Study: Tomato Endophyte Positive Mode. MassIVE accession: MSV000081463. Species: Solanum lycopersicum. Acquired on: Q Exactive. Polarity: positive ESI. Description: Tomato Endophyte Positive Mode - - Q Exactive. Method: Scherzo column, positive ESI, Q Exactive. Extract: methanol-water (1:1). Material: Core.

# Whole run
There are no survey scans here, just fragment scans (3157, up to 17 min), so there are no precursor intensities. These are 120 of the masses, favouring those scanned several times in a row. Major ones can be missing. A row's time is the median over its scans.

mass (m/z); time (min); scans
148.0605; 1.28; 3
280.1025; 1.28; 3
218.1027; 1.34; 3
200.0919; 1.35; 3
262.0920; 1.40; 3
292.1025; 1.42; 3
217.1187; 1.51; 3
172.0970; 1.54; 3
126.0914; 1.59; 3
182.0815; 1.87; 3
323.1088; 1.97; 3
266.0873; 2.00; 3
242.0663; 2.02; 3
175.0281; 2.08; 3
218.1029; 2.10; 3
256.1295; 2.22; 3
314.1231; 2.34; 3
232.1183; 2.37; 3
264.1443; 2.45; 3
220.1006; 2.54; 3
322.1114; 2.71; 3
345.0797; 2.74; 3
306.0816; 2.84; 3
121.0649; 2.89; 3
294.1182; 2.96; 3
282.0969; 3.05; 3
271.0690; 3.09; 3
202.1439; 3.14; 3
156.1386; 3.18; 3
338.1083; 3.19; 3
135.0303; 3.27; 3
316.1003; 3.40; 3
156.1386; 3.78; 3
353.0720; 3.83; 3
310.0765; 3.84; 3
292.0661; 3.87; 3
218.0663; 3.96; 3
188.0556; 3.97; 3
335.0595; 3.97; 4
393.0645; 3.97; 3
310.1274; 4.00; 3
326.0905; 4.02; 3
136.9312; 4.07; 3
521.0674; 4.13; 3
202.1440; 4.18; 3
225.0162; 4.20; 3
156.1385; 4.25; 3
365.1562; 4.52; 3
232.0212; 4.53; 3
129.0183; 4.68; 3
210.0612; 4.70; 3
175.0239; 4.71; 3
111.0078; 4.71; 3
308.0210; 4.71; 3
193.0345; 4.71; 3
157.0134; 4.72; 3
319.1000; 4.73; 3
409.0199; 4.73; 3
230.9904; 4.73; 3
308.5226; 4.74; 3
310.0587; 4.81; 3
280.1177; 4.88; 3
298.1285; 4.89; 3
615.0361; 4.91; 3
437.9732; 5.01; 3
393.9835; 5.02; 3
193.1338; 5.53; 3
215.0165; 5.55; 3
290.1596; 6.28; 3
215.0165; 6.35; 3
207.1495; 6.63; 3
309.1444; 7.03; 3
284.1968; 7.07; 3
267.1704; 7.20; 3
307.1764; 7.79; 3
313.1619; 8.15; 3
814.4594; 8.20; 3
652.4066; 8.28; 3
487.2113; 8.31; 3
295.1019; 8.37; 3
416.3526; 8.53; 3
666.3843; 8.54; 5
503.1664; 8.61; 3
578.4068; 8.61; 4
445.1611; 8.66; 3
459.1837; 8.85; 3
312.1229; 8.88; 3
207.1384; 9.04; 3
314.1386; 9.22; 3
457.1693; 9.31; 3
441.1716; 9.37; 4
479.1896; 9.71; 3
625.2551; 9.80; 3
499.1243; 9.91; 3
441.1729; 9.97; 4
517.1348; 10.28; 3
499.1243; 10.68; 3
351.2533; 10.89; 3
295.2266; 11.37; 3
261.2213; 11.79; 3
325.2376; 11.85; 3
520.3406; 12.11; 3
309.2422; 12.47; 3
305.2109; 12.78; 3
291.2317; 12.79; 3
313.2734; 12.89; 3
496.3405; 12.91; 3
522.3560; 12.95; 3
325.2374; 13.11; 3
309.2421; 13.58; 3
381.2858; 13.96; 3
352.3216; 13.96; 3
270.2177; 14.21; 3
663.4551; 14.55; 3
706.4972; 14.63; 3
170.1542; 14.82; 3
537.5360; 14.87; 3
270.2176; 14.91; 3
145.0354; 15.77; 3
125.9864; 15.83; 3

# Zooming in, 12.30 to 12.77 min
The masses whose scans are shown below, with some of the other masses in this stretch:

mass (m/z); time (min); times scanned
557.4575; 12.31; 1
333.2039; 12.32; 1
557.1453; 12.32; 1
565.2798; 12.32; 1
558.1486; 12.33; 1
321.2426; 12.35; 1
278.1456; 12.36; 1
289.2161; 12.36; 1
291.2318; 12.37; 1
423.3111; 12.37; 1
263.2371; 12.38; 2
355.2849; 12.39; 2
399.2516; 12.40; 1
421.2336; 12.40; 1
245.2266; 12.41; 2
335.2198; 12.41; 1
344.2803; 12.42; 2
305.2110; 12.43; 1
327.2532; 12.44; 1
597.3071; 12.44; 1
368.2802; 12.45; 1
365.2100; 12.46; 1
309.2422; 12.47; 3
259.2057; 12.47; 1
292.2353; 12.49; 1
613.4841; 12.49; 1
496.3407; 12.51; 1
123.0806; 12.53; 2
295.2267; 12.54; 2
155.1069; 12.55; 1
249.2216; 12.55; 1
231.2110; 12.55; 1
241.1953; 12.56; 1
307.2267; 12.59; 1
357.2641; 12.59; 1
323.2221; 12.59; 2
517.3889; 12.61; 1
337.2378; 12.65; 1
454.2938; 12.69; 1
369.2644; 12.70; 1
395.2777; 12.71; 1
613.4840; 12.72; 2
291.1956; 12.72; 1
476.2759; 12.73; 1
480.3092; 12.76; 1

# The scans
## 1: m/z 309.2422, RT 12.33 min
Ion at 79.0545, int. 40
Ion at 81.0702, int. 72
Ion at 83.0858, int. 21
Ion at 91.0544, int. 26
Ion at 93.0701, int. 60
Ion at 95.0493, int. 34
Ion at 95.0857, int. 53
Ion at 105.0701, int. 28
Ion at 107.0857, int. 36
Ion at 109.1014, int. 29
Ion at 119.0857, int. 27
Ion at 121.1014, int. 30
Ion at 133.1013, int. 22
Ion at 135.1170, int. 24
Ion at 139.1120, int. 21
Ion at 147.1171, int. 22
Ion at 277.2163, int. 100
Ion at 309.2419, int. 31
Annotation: Mass differences fit CH4O to 277.2163. Assigned ions: 277.2163 C18H29O2+, 81.0702 C6H9+. Probably FA 18:3;O methyl ester, C19H32O3, as [M+H]+. Confidence 0.74.

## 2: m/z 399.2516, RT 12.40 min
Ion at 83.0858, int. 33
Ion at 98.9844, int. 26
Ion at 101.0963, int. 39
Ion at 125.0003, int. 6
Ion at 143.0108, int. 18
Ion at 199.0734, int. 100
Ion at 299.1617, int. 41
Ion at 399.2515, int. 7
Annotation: Tri(butoxyethyl)phosphate, C18H39O7P, [M+H]+, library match (level 2). SMILES O(CCCC)CCOP(=O)(OCCOCCCC)OCCOCCCC No standard was run, so an isomer is possible.

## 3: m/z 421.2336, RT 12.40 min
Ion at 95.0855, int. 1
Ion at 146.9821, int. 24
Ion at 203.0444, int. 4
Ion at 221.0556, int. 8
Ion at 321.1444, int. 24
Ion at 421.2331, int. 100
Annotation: Appears at about the same time as scan 2, and the two masses fit one molecule, C18H39O7P, as [M+H]+ there and [M+Na]+ here. So this ion is probably C18H39NaO7P+.
Possible structures for C18H39O7P [M+Na]+ (probability):
  17% Tri(butoxyethyl)phosphate, CCCCOCCOP(=O)(OCCOCCCC)OCCOCCCC
  83% something else

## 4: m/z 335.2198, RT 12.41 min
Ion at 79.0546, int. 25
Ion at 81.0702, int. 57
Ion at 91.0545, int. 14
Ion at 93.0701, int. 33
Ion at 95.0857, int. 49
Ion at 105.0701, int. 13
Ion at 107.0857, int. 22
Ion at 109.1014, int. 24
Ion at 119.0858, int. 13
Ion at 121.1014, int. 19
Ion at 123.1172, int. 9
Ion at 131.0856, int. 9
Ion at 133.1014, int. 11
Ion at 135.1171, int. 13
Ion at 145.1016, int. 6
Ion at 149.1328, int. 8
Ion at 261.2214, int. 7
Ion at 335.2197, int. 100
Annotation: Peaks explained: 109.1014 C8H13+, 107.0857 C8H11+, 95.0857 C7H11+, 93.0701 C7H9+, 81.0702 C6H9+, 79.0546 C6H7+. Likely formula C18H32O4 ([M+Na]+, ion C18H32NaO4+). Confidence 0.92.

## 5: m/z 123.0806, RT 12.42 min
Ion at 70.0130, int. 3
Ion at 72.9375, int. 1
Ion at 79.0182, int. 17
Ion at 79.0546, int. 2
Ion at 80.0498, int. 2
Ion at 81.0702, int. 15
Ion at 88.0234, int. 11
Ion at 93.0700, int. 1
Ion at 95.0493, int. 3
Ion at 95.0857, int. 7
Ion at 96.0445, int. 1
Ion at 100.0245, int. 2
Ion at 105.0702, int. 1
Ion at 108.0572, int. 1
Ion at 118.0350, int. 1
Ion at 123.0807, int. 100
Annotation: Assigned product ions: 105.0702 C8H9+, 95.0857 C7H11+, 95.0493 C6H7O+, 81.0702 C6H9+, 79.0546 C6H7+, 79.0182 C5H3O+. Likely formula C8H10O ([M+H]+, ion C8H11O+). Confidence 1.00.
Possible structures for C8H10O [M+H]+ (probability):
  13% 4-Ethylphenol, CCc1ccc(O)cc1
  5% 1-Phenylethanol, CC(O)c1ccccc1
  4% 2-Methylbenzyl alcohol, Cc1ccccc1CO
  3% 2,6-Xylenol, Cc1cccc(C)c1O
  75% something else

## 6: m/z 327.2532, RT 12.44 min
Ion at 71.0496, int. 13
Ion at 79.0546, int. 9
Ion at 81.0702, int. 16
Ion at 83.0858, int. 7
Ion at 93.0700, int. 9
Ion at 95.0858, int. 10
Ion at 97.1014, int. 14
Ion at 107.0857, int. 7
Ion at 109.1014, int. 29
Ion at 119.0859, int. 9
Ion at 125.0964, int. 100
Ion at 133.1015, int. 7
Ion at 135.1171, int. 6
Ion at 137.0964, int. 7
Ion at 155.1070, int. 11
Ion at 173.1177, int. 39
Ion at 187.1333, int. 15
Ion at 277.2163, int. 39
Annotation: Peaks explained: 277.2163 C18H29O2+, 173.1177 C9H17O3+, 125.0964 C8H13O+. Tentatively the lipid FA 18:2;O2 methyl ester (C19H34O4, [M+H]+). Confidence 0.51.

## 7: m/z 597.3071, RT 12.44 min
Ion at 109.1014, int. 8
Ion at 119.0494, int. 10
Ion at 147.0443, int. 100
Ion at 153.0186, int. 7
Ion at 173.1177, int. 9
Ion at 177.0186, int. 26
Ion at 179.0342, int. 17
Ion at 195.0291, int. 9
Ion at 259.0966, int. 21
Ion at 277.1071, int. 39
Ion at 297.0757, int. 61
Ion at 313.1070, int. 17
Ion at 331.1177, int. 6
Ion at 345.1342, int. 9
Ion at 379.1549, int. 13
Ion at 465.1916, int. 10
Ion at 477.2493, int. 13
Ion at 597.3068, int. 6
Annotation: Likely formula C34H44O9 ([M+H]+, ion C34H45O9+). Confidence 0.73.

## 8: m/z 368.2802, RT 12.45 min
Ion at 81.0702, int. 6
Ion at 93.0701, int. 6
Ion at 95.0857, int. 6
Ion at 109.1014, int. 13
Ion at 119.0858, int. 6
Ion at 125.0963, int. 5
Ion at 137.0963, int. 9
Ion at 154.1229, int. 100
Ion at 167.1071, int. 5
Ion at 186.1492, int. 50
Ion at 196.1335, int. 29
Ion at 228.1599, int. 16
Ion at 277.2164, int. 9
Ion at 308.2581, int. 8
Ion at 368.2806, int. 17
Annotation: The ion is C21H38NO4+. Confidence 0.98.

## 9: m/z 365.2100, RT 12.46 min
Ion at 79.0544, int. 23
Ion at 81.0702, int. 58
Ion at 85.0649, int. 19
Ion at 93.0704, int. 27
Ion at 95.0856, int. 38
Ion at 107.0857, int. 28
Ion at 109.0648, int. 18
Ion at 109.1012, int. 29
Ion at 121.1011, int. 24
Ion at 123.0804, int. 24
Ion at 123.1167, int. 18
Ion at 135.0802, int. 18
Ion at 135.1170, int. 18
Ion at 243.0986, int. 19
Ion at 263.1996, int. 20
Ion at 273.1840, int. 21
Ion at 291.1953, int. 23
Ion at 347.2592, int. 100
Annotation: Elutes with scan 6, and together they fit one molecule, C19H34O4, as [M+H]+ there and [M+K]+ here. That would make the ion C19H34KO4+.

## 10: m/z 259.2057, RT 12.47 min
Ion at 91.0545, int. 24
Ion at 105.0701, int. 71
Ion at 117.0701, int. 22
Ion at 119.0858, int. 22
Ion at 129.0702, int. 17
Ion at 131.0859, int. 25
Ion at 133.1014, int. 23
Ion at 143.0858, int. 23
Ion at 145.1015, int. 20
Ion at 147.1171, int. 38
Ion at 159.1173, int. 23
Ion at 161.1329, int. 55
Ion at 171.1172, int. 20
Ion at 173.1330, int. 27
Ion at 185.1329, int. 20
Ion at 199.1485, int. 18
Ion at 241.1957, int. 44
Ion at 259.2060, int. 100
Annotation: The ion is C18H27O+. Confidence 1.00. Class: Fatty Acyls.

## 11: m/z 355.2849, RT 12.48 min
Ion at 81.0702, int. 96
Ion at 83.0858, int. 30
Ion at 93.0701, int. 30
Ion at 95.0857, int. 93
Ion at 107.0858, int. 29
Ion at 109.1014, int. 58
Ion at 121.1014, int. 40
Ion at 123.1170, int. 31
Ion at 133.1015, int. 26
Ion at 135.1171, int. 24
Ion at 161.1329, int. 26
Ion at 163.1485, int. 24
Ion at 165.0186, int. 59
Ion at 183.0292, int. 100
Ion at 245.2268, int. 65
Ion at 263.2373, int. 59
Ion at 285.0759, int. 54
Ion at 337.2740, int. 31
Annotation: Mass differences fit H2O to 337.2740. Fragments: 245.2268 C18H29+, 95.0857 C7H11+, 81.0702 C6H9+. The ion is C21H39O4+. Confidence 1.00.

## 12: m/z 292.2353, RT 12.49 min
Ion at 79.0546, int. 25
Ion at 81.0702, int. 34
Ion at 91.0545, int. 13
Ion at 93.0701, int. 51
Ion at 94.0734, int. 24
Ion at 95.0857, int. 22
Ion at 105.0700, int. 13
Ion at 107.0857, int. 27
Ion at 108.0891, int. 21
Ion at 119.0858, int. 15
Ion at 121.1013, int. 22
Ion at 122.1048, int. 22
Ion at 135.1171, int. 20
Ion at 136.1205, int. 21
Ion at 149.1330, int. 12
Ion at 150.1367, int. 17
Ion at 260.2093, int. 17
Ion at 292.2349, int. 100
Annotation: Mass differences fit CH4O to 260.2093. The ion is C19H31O2+. Confidence 0.98. Class: Fatty Acyls. What was isolated is the M+1 isotope of that ion.

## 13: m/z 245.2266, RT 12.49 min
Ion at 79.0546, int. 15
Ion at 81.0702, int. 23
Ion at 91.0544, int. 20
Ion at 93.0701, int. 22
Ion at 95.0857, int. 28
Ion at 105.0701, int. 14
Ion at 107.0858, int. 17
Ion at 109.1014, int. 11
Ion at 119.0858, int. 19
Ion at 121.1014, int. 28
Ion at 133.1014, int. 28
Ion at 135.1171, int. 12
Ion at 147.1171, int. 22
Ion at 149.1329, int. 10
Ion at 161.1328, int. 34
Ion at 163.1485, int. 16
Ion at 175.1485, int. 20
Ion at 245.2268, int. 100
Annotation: The ion is C18H29+. Confidence 1.00.

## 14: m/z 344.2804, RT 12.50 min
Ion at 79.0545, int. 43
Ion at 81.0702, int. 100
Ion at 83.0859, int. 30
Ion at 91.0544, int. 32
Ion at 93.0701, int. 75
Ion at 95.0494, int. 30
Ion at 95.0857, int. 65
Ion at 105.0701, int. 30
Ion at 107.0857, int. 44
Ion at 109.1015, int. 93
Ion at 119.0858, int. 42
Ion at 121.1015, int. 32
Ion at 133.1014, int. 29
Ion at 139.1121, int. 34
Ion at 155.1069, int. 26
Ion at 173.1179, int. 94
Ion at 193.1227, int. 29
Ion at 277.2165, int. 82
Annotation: Appears at about the same time as scan 6, and together they fit one molecule, C19H34O4, as [M+H]+ there and [M+NH4]+ here. That would make the ion C19H38NO4+.

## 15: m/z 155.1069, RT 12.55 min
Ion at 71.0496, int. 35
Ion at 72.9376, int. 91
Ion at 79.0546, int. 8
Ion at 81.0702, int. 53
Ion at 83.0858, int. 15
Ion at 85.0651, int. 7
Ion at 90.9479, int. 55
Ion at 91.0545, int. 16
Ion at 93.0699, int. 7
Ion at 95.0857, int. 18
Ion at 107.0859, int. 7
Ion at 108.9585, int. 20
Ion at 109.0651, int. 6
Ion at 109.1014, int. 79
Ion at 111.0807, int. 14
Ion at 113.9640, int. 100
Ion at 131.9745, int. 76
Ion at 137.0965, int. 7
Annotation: Mass differences fit CH2O2 to 109.1014, C2H4O2 to 95.0857. Assigned ions: 109.1014 C8H13+, 81.0702 C6H9+. Likely formula C9H14O2 ([M+H]+, ion C9H15O2+). Some main peaks are unassigned, so the spectrum may be mixed.

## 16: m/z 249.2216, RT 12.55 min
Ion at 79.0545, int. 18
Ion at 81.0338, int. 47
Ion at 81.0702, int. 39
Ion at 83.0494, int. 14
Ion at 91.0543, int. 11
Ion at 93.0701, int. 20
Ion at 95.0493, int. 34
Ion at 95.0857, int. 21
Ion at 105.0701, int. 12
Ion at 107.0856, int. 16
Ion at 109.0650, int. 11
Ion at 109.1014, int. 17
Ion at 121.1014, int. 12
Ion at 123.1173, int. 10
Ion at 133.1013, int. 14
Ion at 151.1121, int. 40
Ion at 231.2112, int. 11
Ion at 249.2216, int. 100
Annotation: The ion is C17H29O+. Confidence 0.98.

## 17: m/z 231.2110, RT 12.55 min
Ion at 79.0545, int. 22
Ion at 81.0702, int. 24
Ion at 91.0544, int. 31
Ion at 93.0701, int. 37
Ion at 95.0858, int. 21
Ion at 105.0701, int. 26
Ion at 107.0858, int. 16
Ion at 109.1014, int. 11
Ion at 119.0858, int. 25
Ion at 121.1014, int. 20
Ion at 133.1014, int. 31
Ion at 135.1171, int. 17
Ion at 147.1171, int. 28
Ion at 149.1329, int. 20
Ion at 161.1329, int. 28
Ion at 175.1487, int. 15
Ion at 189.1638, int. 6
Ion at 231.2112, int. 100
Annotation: The ion is C17H27+. Confidence 1.00.

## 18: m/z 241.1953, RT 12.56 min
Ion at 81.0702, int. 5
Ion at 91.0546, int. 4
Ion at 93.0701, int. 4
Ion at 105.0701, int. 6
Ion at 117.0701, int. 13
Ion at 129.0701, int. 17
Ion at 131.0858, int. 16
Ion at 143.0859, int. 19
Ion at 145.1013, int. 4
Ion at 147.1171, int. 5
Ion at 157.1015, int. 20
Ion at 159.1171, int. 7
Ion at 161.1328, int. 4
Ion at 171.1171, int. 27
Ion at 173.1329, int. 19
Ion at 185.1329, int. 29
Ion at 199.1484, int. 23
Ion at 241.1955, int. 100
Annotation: Assigned ions: 185.1329 C14H17+, 171.1171 C13H15+. The ion is C18H25+. Confidence 0.99.

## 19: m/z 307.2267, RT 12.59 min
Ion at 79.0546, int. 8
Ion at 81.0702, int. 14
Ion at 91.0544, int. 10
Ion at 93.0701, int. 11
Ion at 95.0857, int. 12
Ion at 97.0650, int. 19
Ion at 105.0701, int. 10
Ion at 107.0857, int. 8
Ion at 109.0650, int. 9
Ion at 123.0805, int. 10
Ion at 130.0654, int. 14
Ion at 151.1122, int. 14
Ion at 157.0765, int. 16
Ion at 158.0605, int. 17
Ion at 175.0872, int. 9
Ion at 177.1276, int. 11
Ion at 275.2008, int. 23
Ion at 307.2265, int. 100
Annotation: Fragment formulas: 275.2008 C18H27O2+, 177.1276 C12H17O+, 151.1122 C10H15O+, 97.0650 C6H9O+, 95.0857 C7H11+, 81.0702 C6H9+. The ion is C19H31O3+. Confidence 0.96.

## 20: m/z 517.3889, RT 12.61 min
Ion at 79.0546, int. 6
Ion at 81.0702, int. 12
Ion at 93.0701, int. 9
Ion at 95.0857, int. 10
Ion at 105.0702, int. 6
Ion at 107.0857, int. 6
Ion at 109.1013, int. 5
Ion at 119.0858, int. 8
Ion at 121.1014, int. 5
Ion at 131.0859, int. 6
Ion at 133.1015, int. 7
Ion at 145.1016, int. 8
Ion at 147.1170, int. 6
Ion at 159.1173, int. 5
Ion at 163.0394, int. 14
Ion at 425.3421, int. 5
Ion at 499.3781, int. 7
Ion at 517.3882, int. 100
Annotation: The ion is C32H53O5+. Confidence 0.98.

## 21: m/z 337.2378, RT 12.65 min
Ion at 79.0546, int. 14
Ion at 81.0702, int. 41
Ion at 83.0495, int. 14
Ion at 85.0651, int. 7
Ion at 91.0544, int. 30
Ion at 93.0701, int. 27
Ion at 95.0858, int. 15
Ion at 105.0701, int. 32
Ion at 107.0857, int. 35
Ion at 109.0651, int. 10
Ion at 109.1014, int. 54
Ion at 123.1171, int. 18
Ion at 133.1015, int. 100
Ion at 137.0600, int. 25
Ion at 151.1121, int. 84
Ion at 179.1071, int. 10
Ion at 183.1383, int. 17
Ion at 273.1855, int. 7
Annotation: Assigned ions: 151.1121 C10H15O+, 133.1015 C10H13+, 109.1014 C8H13+, 107.0857 C8H11+, 105.0701 C8H9+, 81.0702 C6H9+. The ion is C20H33O4+. Confidence 1.00.

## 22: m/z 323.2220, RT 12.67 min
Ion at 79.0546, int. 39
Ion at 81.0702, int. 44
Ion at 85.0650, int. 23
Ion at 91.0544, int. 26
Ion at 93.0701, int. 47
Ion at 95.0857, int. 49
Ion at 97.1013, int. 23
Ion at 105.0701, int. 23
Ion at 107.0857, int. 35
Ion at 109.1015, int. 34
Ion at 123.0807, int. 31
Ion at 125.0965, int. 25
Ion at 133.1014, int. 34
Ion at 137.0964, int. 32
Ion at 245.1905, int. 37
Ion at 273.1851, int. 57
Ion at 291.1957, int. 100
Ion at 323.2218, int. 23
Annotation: Mass differences fit CH4O to 291.1957. Tentatively the lipid FA 18:4;O2 methyl ester (C19H30O4, [M+H]+). Confidence 0.50.

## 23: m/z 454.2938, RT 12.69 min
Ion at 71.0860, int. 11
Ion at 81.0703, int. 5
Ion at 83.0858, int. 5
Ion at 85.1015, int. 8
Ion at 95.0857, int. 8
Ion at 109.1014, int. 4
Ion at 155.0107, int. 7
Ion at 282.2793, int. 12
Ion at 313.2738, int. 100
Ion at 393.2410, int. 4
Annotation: Fragments are those of a lysophosphatidylethanolamine. Mass fits LPE 16:0, C21H44NO7P, as [M+H]+.

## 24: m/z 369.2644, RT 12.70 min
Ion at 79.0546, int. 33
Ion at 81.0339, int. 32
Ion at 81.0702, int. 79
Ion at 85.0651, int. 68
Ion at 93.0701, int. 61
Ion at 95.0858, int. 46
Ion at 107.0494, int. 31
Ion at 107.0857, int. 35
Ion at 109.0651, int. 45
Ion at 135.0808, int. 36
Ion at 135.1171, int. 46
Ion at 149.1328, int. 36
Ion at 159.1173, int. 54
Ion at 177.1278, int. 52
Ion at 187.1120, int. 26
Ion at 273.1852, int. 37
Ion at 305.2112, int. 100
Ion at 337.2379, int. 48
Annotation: Peaks explained: 305.2112 C19H29O3+, 93.0701 C7H9+, 85.0651 C5H9O+, 81.0702 C6H9+. The ion is C21H37O5+. Confidence 0.98.

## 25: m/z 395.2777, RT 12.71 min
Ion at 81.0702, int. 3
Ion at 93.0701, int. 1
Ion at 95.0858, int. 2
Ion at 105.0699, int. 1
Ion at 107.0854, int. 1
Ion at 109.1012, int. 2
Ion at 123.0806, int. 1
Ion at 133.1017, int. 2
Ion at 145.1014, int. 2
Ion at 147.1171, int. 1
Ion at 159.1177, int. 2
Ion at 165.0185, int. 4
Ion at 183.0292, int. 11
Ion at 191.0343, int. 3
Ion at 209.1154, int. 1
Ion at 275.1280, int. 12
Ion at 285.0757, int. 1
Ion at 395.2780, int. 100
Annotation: Small ions: 159.1177 C12H15+, 145.1014 C11H13+, 109.1012 C8H13+, 95.0858 C7H11+, 81.0702 C6H9+.

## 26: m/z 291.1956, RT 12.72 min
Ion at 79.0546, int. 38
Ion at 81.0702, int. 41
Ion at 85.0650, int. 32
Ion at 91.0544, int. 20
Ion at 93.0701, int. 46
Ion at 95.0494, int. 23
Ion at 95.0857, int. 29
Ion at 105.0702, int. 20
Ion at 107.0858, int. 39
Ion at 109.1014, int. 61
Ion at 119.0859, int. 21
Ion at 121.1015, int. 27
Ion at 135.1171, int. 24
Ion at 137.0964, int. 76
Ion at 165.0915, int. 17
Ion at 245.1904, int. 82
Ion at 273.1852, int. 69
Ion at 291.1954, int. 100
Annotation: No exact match. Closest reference: FA 18:4 ([M+H]+ 277.2162), shifted by +13.9793 (+O -H2). So [M+H]+ of C18H26O3. The formula is firmer than the structure.

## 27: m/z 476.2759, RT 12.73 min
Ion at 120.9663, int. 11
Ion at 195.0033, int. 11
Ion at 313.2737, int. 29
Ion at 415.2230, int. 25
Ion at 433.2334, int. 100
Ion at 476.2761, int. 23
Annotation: Appears at about the same time as scan 23, and together they fit one molecule, C21H44NO7P, as [M+H]+ there and [M+Na]+ here. Assigned ions: 433.2334 C19H39NaO7P+, 313.2737 C19H37O3+. LPE 16:0, C21H44NO7P, [M+Na]+ (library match). Branching and the place of the chain on the backbone are not determined. Class: lysophosphatidylethanolamine.

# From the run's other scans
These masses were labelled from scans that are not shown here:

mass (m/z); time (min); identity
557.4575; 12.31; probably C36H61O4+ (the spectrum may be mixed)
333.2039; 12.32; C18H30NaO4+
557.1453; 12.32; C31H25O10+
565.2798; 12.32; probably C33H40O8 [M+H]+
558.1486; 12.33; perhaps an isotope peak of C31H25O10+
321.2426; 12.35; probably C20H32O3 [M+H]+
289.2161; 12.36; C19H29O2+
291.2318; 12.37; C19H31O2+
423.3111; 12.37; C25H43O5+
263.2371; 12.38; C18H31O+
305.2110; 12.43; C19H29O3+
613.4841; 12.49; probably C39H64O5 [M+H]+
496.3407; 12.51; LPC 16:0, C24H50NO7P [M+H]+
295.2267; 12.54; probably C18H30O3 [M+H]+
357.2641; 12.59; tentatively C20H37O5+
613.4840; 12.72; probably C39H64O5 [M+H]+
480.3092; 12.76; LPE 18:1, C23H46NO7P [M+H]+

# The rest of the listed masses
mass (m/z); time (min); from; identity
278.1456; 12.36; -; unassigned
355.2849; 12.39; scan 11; C21H39O4+
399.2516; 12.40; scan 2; putatively Tri(butoxyethyl)phosphate, C18H39O7P [M+H]+, usually a lab contaminant
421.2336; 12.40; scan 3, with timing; probably [M+Na]+ of the molecule that gives 399.2516 (putatively Tri(butoxyethyl)phosphate), usually a lab contaminant
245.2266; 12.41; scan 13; C18H29+
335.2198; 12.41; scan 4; probably C18H32O4 [M+Na]+
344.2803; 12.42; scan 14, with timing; probably [M+NH4]+ of the molecule that gives 327.2532 (tentatively FA 18:2;O2 methyl ester)
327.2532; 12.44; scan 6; tentatively FA 18:2;O2 methyl ester, C19H34O4 [M+H]+
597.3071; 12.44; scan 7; probably C34H44O9 [M+H]+
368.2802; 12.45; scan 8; C21H38NO4+
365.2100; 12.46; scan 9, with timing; probably [M+K]+ of the molecule that gives 327.2532 (tentatively FA 18:2;O2 methyl ester)
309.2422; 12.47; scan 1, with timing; likely FA 18:3;O methyl ester, C19H32O3 [M+H]+, though it may just be [M+H-H2O]+ of the molecule that gives 327.2532 (tentatively FA 18:2;O2 methyl ester)
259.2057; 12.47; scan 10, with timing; probably [M+H-2H2O]+ of the molecule that gives 295.2267 (C18H30O3)
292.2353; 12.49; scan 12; perhaps an isotope peak of C19H31O2+
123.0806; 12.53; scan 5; probably C8H10O [M+H]+
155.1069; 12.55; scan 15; probably C9H14O2 [M+H]+ (the spectrum may be mixed)
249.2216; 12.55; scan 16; C17H29O+
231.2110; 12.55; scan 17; C17H27+
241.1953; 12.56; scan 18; C18H25+
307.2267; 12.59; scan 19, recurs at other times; C19H31O3+ (perhaps background, or a peak's tail)
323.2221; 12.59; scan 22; tentatively FA 18:4;O2 methyl ester, C19H30O4 [M+H]+
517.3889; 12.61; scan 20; C32H53O5+
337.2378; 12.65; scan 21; C20H33O4+
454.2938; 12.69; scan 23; LPE 16:0, C21H44NO7P [M+H]+
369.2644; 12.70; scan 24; C21H37O5+
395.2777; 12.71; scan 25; unassigned
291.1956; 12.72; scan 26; probably C18H26O3 [M+H]+
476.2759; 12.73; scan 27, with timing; probably [M+Na]+ of the molecule that gives 454.2938 (LPE 16:0)

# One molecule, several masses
- At 12.40 min, 2 masses probably come from one molecule, putatively Tri(butoxyethyl)phosphate (C18H39O7P), usually a lab contaminant: 399.2516 [M+H]+ and 421.2336 [M+Na]+.
- At 12.44 min, 3 masses probably come from one molecule, tentatively FA 18:2;O2 methyl ester (C19H34O4): 327.2532 [M+H]+, 344.2803 [M+NH4]+ and 365.2100 [M+K]+.
- At 12.54 min, 2 masses probably come from one molecule, C18H30O3: 295.2267 [M+H]+ and 259.2057 [M+H-2H2O]+.
- At 12.69 min, 2 masses probably come from one molecule, LPE 16:0 (C21H44NO7P): 454.2938 [M+H]+ and 476.2759 [M+Na]+.